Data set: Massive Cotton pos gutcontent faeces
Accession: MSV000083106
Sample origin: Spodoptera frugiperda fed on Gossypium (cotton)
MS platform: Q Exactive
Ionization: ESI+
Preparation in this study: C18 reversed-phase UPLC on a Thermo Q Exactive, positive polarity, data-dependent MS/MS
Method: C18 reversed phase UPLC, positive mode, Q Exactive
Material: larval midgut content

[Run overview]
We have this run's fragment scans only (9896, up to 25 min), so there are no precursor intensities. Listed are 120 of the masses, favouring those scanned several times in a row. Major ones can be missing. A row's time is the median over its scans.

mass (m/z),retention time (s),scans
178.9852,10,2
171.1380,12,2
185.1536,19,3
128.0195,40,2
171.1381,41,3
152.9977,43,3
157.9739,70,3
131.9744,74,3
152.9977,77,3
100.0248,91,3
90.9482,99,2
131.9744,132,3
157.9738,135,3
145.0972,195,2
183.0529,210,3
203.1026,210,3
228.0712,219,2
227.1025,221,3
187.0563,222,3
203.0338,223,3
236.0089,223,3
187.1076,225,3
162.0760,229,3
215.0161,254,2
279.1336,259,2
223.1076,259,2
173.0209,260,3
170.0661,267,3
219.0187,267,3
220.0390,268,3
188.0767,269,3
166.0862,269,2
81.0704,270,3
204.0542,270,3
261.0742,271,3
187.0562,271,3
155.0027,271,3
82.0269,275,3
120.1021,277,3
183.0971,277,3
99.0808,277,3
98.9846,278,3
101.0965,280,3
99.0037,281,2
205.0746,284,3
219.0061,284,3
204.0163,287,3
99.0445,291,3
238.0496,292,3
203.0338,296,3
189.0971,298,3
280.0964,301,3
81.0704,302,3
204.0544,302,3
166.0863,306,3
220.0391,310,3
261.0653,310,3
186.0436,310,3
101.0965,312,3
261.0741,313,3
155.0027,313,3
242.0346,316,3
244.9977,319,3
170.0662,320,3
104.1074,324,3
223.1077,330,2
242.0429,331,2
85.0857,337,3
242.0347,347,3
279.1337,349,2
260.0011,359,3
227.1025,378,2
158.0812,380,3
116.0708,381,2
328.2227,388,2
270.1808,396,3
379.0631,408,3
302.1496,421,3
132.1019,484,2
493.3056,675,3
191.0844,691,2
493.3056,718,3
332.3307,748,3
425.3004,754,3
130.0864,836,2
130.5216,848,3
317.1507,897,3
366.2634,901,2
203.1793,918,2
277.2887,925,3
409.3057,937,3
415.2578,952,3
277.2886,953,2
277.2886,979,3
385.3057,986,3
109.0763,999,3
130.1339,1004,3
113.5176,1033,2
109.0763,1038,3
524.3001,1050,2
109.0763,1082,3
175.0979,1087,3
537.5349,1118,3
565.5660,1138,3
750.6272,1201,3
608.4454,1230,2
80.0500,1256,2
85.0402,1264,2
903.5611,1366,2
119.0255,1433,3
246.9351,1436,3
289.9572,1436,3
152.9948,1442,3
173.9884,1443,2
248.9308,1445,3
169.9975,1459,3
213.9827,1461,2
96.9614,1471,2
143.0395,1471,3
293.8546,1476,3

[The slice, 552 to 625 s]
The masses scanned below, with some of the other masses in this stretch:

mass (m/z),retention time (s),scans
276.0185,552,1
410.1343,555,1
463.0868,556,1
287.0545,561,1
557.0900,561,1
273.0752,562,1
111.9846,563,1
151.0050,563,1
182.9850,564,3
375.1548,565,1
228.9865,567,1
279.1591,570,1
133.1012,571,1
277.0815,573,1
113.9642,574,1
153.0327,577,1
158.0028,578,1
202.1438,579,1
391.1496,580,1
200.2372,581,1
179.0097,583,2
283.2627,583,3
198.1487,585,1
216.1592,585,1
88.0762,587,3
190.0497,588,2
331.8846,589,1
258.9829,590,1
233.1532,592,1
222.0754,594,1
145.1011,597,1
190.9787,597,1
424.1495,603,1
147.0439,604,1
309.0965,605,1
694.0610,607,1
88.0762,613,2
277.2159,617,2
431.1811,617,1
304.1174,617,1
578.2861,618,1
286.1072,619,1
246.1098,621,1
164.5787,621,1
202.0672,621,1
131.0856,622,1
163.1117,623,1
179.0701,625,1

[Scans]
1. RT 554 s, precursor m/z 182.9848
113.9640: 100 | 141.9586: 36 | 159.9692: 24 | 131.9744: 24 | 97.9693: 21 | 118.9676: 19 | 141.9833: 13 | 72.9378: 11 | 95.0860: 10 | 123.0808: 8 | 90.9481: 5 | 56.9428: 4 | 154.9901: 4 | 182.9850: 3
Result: Likely inorganic or metal-containing ion. (p = 0.80)

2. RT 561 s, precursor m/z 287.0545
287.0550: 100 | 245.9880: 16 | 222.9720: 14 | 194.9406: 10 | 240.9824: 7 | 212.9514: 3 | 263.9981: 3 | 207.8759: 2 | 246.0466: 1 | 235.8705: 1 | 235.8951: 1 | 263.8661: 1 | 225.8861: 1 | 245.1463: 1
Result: Likely inorganic or metal-containing ion. (p = 0.65)

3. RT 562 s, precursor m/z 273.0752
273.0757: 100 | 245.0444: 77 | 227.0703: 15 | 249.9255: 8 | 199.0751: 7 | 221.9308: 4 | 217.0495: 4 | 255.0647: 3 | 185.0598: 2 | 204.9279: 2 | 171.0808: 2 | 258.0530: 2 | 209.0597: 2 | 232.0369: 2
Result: Ion C15H13O5+, likely [M+H]+ of C15H12O5; structure open. (p = 0.86).
Peak assignments:
- 273.0757 = precursor
- 245.0444 = C13H9O5+ (loss of C2H4)
- 227.0703 = C14H11O3+ (loss of CH2O2)
- 217.0495 = C12H9O4+ (loss of C3H4O)
- 199.0751 = C13H11O2+ (loss of C2H2O3)

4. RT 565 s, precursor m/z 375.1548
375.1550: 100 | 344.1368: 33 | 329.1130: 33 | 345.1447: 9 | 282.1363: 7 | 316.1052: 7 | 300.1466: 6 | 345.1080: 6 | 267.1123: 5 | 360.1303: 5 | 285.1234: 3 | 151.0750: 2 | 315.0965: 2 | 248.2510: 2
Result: Losses from the precursor: CH2O to 345.1447, C2H6O to 329.1130. Candidate ion formulas, none certain: C19H23N2O6+, score 0.73. If right, neutral C19H22N2O6, [M+H]+. Assuming C19H23N2O6+: assigned ions: 345.1447 C18H21N2O5+, 345.1080 C17H17N2O6+, 329.1130 C17H17N2O5+, 285.1234 C16H17N2O3+, 151.0750 C9H11O2+. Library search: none.

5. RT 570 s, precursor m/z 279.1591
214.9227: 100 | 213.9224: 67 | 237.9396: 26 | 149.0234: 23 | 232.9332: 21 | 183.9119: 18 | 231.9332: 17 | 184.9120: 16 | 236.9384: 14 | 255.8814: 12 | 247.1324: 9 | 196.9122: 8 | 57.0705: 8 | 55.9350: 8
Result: Ion C16H23O4+, likely [M+H]+ of C16H22O4; structure open. Much of the strong signal is not assigned to this ion.

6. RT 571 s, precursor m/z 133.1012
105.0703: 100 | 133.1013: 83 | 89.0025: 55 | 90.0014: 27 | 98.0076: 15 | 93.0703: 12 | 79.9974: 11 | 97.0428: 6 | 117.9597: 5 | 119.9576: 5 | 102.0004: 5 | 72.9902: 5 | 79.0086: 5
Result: The ion is C10H13+. (p = 0.98).
Peak assignments:
- 133.1013 = precursor
- 105.0703 = C8H9+ (loss of C2H4)
- 93.0703 = C7H9+ (loss of C3H4)

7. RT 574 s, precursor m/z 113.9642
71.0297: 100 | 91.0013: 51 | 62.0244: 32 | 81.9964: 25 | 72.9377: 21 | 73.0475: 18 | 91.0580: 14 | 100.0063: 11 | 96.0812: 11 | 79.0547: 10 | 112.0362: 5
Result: No confident formula. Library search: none.

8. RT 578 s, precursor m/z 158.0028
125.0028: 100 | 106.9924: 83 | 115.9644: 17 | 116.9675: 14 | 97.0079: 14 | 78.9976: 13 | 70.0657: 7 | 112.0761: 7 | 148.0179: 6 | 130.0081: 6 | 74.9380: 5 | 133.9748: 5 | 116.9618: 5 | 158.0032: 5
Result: No confident formula. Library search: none.

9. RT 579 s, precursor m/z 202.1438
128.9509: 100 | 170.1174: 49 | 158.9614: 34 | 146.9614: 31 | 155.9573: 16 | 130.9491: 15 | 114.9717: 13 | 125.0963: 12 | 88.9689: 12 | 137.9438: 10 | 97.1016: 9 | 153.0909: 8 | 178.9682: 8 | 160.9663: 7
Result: The ion is C10H20NO3+. Much of the strong signal is not assigned to this ion.

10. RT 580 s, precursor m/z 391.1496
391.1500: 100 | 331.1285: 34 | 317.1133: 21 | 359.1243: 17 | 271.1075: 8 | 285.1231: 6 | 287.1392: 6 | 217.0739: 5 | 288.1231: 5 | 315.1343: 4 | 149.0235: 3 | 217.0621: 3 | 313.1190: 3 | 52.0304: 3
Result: Best ion formula, uncertain: C19H23N2O7+. (p = 0.68).
Peak assignments:
- 391.1500 = precursor
- 359.1243 = C18H19N2O6+ (loss of CH4O)
- 331.1285 = C17H19N2O5+ (loss of C2H4O2)
- 317.1133 = C16H17N2O5+ (loss of C3H6O2)
- 315.1343 = C17H19N2O4+ (loss of C2H4O3)
- 313.1190 = C17H17N2O4+ (loss of C2H6O3)
- 288.1231 = C16H18NO4+
- 287.1392 = C16H19N2O3+
- 285.1231 = C16H17N2O3+
- 271.1075 = C15H15N2O3+
- 217.0739 = C12H11NO3+•
- 217.0621 = C11H9N2O3+
- 149.0235 = C8H5O3+

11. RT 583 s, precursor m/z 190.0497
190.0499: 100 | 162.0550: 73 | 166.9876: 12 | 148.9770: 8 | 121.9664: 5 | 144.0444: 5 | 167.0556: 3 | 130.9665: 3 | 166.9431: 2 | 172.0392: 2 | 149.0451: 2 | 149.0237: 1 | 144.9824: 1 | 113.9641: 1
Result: Ion C10H8NO3+, likely [M+H]+ of C10H7NO3; structure open. (p = 0.96).
Peak assignments:
- 190.0499 = precursor
- 162.0550 = C9H8NO2+ (loss of CO)
- 144.0444 = C9H6NO+ (loss of CH2O2)
Structure candidates for C10H7NO3 [M+H]+, most likely first:
- Kynurenic acid, O=C(O)c1cc(=O)c2ccccc2[nH]1 (0.36)
- 8-hydroxy-2-quinolinecarboxylic acid, O=C(O)c1ccc2cccc(O)c2n1 (0.21)
- other (0.43)

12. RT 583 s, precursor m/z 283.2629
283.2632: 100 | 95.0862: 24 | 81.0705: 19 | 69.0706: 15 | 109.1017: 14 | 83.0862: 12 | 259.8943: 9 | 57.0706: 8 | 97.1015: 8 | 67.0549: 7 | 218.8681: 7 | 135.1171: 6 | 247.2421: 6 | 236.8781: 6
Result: Ion C18H35O2+, likely [M+H]+ of C18H34O2; structure open. (p = 0.72).
Peak assignments:
- 283.2632 = precursor
- 247.2421 = C18H31+ (loss of 2 H2O)
- 135.1171 = C10H15+
- 109.1017 = C8H13+
- 97.1015 = C7H13+
- 95.0862 = C7H11+
- 83.0862 = C6H11+
- 81.0705 = C6H9+
- 69.0706 = C5H9+
- 67.0549 = C5H7+
- 57.0706 = C4H9+

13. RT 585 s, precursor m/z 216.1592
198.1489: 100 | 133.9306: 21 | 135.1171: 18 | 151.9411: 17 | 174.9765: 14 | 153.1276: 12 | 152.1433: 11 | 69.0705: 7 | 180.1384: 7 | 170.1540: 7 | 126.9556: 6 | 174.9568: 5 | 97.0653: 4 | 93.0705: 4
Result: Ion C11H22NO3+, likely [M+H]+ of C11H21NO3; structure open. (p = 0.94).
Peak assignments:
- 198.1489 = C11H20NO2+ (loss of H2O)
- 180.1384 = C11H18NO+ (loss of 2 H2O)
- 170.1540 = C10H20NO+ (loss of CH2O2)
- 153.1276 = C10H17O+ (loss of CH5NO2)
- 152.1433 = C10H18N+ (loss of CH2O2 + H2O)
- 135.1171 = C10H15+
- 97.0653 = C6H9O+
- 69.0705 = C5H9+
Structure candidates for C11H21NO3 [M+H]+, most likely first:
- 11-amino-11-oxoundecanoic acid, NC(=O)CCCCCCCCCC(=O)O (in silico) (0.12)
- other (0.88)

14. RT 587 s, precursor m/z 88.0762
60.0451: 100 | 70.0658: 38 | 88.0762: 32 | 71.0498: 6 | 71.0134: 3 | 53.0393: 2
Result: Ion C4H10NO+, likely [M+H]+ of C4H9NO; structure open. (p = 0.90).
Peak assignments:
- 88.0762 = precursor
- 71.0498 = C4H7O+ (loss of NH3)
- 70.0658 = C4H8N+ (loss of H2O)
- 60.0451 = C2H6NO+ (loss of C2H4)
Structure candidates for C4H9NO [M+H]+, most likely first:
- N-ethylacetamide, CCNC(C)=O (0.43)
- 3-methylazetidin-2-ol, CC1CNC1O (0.06)
- 1-methylazetidin-2-ol, CN1CCC1O (0.06)
- 2-methylazetidin-2-ol, CC1(O)CCN1 (0.04)
- other (0.41)

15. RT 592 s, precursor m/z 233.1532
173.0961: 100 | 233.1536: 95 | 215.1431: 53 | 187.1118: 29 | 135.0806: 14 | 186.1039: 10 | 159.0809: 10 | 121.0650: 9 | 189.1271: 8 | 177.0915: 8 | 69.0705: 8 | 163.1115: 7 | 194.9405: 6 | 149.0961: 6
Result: The ion is C15H21O2+. (p = 1.00).
Peak assignments:
- 233.1536 = precursor
- 215.1431 = C15H19O+ (loss of H2O)
- 189.1271 = C13H17O+ (loss of C2H4O)
- 187.1118 = C13H15O+ (loss of C2H6O)
- 186.1039 = C13H14O+•
- 177.0915 = C11H13O2+ (loss of C4H8)
- 173.0961 = C12H13O+ (loss of C3H8O)
- 163.1115 = C11H15O+ (loss of C4H6O)
- 159.0809 = C11H11O+ (loss of C4H10O)
- 149.0961 = C10H13O+ (loss of C5H8O)
- 135.0806 = C9H11O+ (loss of C6H10O)
- 121.0650 = C8H9O+
- 69.0705 = C5H9+

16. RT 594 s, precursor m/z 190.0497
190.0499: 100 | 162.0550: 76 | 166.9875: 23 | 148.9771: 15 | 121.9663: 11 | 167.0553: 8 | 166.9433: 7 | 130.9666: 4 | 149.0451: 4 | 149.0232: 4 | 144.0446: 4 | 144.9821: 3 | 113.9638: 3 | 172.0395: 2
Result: Ion C10H8NO3+, likely [M+H]+ of C10H7NO3; structure open. (p = 0.96).
Peak assignments:
- 190.0499 = precursor
- 162.0550 = C9H8NO2+ (loss of CO)
- 149.0232 = C8H5O3+ (loss of C2H3N)
- 144.0446 = C9H6NO+ (loss of CH2O2)
Structure candidates for C10H7NO3 [M+H]+, most likely first:
- Kynurenic acid, O=C(O)c1cc(=O)c2ccccc2[nH]1 (0.36)
- 8-hydroxy-2-quinolinecarboxylic acid, O=C(O)c1ccc2cccc(O)c2n1 (0.21)
- other (0.43)

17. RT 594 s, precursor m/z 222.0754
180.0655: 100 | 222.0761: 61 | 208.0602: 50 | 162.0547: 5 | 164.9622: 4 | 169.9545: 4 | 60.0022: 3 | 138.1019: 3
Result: The ion is C11H12NO4+. (p = 0.98).
Peak assignments:
- 222.0761 = precursor
- 208.0602 = C10H10NO4+ (loss of CH2)
- 180.0655 = C9H10NO3+ (loss of C2H2O)
- 162.0547 = C9H8NO2+ (loss of C2H4O2)

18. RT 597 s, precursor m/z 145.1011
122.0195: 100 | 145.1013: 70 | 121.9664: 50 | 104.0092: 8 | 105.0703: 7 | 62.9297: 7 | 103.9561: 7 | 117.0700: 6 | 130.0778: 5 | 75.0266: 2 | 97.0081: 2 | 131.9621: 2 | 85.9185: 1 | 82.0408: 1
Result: Best ion formula, uncertain: C11H13+. This spectrum alone may not be enough to confirm it. Much of the strong signal is not assigned to this ion.

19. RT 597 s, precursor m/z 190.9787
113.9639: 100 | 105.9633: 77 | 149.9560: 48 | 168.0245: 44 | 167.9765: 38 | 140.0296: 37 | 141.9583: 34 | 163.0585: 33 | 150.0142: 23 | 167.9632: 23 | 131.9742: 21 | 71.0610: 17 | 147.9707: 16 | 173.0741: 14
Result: Likely inorganic or metal-containing ion. (p = 0.80)

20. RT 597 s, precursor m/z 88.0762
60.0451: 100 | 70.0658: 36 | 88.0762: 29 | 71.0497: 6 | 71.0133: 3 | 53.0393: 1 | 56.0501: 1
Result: Ion C4H10NO+, likely [M+H]+ of C4H9NO; structure open. (p = 0.90).
Peak assignments:
- 88.0762 = precursor
- 71.0497 = C4H7O+ (loss of NH3)
- 70.0658 = C4H8N+ (loss of H2O)
- 60.0451 = C2H6NO+ (loss of C2H4)
Structure candidates for C4H9NO [M+H]+, most likely first:
- N-ethylacetamide, CCNC(C)=O (0.43)
- 3-methylazetidin-2-ol, CC1CNC1O (0.06)
- 1-methylazetidin-2-ol, CN1CCC1O (0.06)
- 2-methylazetidin-2-ol, CC1(O)CCN1 (0.04)
- other (0.41)

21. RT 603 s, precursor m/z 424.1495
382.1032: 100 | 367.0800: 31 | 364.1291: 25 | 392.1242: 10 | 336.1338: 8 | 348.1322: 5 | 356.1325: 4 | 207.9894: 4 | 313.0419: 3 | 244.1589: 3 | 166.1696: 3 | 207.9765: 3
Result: Losses from the precursor: C3H6 to 382.1032, C2H4O2 to 364.1291. No confident formula. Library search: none.

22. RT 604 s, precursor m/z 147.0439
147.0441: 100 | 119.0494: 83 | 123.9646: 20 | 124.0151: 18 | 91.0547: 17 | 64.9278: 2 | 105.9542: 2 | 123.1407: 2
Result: The ion is C9H7O2+. Possibly formed in the source. (p = 1.00).
Peak assignments:
- 147.0441 = precursor
- 119.0494 = C8H7O+ (loss of CO)
- 91.0547 = C7H7+ (loss of C2O2)

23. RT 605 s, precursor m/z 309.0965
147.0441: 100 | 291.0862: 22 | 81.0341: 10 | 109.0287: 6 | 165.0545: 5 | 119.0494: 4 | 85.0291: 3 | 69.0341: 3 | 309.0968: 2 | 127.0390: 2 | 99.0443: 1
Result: The ion is C15H17O7+. (p = 1.00). Likely class: Cinnamic acids and derivatives.
Peak assignments:
- 309.0968 = precursor
- 291.0862 = C15H15O6+ (loss of H2O)
- 165.0545 = C9H9O3+
- 147.0441 = C9H7O2+
- 109.0287 = C6H5O2+
- 81.0341 = C5H5O+

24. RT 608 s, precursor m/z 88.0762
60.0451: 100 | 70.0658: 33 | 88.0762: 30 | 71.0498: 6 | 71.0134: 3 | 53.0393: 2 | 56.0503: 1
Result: Ion C4H10NO+, likely [M+H]+ of C4H9NO; structure open. (p = 0.90).
Peak assignments:
- 88.0762 = precursor
- 71.0498 = C4H7O+ (loss of NH3)
- 70.0658 = C4H8N+ (loss of H2O)
- 60.0451 = C2H6NO+ (loss of C2H4)
Structure candidates for C4H9NO [M+H]+, most likely first:
- N-ethylacetamide, CCNC(C)=O (0.43)
- 3-methylazetidin-2-ol, CC1CNC1O (0.06)
- 1-methylazetidin-2-ol, CN1CCC1O (0.06)
- 2-methylazetidin-2-ol, CC1(O)CCN1 (0.04)
- other (0.41)

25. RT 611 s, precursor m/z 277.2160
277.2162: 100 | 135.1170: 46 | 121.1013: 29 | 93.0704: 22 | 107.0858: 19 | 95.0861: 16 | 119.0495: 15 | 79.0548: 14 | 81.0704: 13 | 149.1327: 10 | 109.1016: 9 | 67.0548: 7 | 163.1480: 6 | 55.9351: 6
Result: The ion is C18H29O2+. (p = 1.00). Likely class: Fatty Acyls.
Peak assignments:
- 277.2162 = precursor
- 163.1480 = C12H19+
- 149.1327 = C11H17+
- 135.1170 = C10H15+
- 121.1013 = C9H13+
- 119.0495 = C8H7O+
- 109.1016 = C8H13+
- 107.0858 = C8H11+
- 95.0861 = C7H11+
- 93.0704 = C7H9+
- 81.0704 = C6H9+
- 79.0548 = C6H7+
- 67.0548 = C5H7+

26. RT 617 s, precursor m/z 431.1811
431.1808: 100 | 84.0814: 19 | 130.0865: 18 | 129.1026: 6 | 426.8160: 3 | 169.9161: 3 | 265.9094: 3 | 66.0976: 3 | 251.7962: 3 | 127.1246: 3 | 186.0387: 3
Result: Fragments with one fitting formula: 130.0865 C6H12NO2+, 129.1026 C6H13N2O+, 84.0814 C5H10N+. Candidate ion formulas, none certain: C22H27N2O7+, score 0.49. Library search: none.

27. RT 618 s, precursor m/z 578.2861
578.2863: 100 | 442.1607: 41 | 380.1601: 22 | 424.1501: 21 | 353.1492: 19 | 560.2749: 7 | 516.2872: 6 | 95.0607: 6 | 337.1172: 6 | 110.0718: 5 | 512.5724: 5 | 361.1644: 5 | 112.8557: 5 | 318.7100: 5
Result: Candidate ion formulas, none certain: C32H40N3O7+, score 0.54. If right, neutral C32H39N3O7, [M+H]+. Assuming C32H40N3O7+: assigned product ions: 560.2749 C32H38N3O6+, 516.2872 C31H38N3O4+, 442.1607 C22H24N3O7+, 424.1501 C22H22N3O6+, 380.1601 C21H22N3O4+, 353.1492 C20H21N2O4+, 110.0718 C5H8N3+, 95.0607 C5H7N2+. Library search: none.

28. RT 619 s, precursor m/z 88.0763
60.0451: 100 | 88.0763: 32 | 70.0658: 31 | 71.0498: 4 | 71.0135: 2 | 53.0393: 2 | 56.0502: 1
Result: Ion C4H10NO+, likely [M+H]+ of C4H9NO; structure open. (p = 0.90).
Peak assignments:
- 88.0763 = precursor
- 71.0498 = C4H7O+ (loss of NH3)
- 70.0658 = C4H8N+ (loss of H2O)
- 60.0451 = C2H6NO+ (loss of C2H4)
Structure candidates for C4H9NO [M+H]+, most likely first:
- N-ethylacetamide, CCNC(C)=O (0.43)
- 3-methylazetidin-2-ol, CC1CNC1O (0.06)
- 1-methylazetidin-2-ol, CN1CCC1O (0.06)
- 2-methylazetidin-2-ol, CC1(O)CCN1 (0.04)
- other (0.41)

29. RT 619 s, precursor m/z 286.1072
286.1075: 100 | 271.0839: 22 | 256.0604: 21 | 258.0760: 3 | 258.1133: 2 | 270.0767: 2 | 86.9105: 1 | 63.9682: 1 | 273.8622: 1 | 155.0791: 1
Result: Ion C16H16NO4+, likely [M+H]+ of C16H15NO4; structure open. (p = 0.76).
Peak assignments:
- 286.1075 = precursor
- 271.0839 = C15H13NO4+•
- 270.0767 = C15H12NO4+ (loss of CH4)
- 258.1133 = C15H16NO3+ (loss of CO)
- 258.0760 = C14H12NO4+ (loss of C2H4)
- 256.0604 = C14H10NO4+ (loss of C2H6)
Structure candidates for C16H15NO4 [M+H]+, most likely first:
- COc1cc2oc(=O)c3c(c2c2nc(C)oc12)CCCC3 (0.10)
- other (0.90)

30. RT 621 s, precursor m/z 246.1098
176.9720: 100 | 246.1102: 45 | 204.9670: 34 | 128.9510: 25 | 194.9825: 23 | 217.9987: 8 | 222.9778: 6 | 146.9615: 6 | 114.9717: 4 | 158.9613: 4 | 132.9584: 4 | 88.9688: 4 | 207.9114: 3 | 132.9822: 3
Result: The ion is C12H17NNaO3+. This ion alone may not settle the call. Much of the strong signal is not assigned to this ion.

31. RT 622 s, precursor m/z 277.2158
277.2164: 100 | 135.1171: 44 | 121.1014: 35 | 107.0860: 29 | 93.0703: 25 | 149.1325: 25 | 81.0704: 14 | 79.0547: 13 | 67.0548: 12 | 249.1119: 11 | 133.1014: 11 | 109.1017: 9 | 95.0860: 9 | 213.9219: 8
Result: The ion is C18H29O2+. (p = 1.00).
Peak assignments:
- 277.2164 = precursor
- 149.1325 = C11H17+
- 135.1171 = C10H15+
- 133.1014 = C10H13+
- 121.1014 = C9H13+
- 109.1017 = C8H13+
- 107.0860 = C8H11+
- 95.0860 = C7H11+
- 93.0703 = C7H9+
- 81.0704 = C6H9+
- 79.0547 = C6H7+
- 67.0548 = C5H7+

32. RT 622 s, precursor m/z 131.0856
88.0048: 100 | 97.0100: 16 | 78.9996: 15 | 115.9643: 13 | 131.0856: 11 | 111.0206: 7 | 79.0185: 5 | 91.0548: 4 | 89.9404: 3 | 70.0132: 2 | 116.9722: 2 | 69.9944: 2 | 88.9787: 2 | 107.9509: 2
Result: Best ion formula, uncertain: C10H11+. Much of the strong signal is not assigned to this ion.

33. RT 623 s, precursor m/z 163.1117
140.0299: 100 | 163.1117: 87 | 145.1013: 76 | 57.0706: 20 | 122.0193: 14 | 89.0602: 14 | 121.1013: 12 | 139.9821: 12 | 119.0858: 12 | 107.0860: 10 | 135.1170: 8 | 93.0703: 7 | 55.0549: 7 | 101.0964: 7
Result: The ion is C11H15O+.

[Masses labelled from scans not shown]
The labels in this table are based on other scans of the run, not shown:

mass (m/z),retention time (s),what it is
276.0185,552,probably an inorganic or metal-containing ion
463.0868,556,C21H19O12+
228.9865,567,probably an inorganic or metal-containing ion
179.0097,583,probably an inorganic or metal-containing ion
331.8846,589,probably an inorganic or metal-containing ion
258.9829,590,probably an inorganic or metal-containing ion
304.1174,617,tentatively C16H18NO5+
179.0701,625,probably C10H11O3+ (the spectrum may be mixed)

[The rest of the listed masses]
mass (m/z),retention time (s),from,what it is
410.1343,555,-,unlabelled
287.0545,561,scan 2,probably an inorganic or metal-containing ion
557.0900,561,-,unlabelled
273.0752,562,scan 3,probably C15H12O5 [M+H]+
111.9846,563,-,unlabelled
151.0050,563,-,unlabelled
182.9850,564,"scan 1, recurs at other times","probably an inorganic or metal-containing ion (perhaps background, or a peak's tail)"
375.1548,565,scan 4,unlabelled
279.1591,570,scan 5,probably C16H22O4 [M+H]+ (the spectrum may be mixed)
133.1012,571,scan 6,C10H13+
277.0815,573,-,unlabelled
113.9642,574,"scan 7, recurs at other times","unlabelled (perhaps background, or a peak's tail)"
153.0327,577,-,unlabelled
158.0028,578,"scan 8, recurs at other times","unlabelled (perhaps background, or a peak's tail)"
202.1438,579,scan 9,probably C10H20NO3+ (the spectrum may be mixed)
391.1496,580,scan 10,tentatively C19H23N2O7+
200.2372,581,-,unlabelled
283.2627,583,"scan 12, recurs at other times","probably C18H34O2 [M+H]+ (perhaps background, or a peak's tail)"
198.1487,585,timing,probably [M+H-H2O]+ of the molecule that gives 216.1592 (C11H21NO3)
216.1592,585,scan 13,probably C11H21NO3 [M+H]+
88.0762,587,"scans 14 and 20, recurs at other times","probably C4H9NO [M+H]+ (perhaps background, or a peak's tail)"
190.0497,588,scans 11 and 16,probably C10H7NO3 [M+H]+
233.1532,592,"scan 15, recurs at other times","C15H21O2+ (perhaps background, or a peak's tail)"
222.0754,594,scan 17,C11H12NO4+
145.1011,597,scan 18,tentatively C11H13+ (the spectrum may be mixed)
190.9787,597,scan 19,probably an inorganic or metal-containing ion
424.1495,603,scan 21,unlabelled
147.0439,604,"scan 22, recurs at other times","C9H7O2+ (perhaps background, or a peak's tail)"
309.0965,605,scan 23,C15H17O7+
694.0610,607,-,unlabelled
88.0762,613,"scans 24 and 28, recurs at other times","probably C4H9NO [M+H]+ (perhaps background, or a peak's tail)"
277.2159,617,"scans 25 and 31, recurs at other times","C18H29O2+ (perhaps background, or a peak's tail)"
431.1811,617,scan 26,unlabelled
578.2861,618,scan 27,unlabelled
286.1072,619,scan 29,probably C16H15NO4 [M+H]+
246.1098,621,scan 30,probably C12H17NNaO3+ (the spectrum may be mixed)
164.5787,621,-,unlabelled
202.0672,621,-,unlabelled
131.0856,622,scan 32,tentatively C10H11+ (the spectrum may be mixed)
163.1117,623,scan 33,probably C11H15O+

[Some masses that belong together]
- At 585 s, 2 masses probably come from one molecule, C11H21NO3: 216.1592 [M+H]+ and 198.1487 [M+H-H2O]+.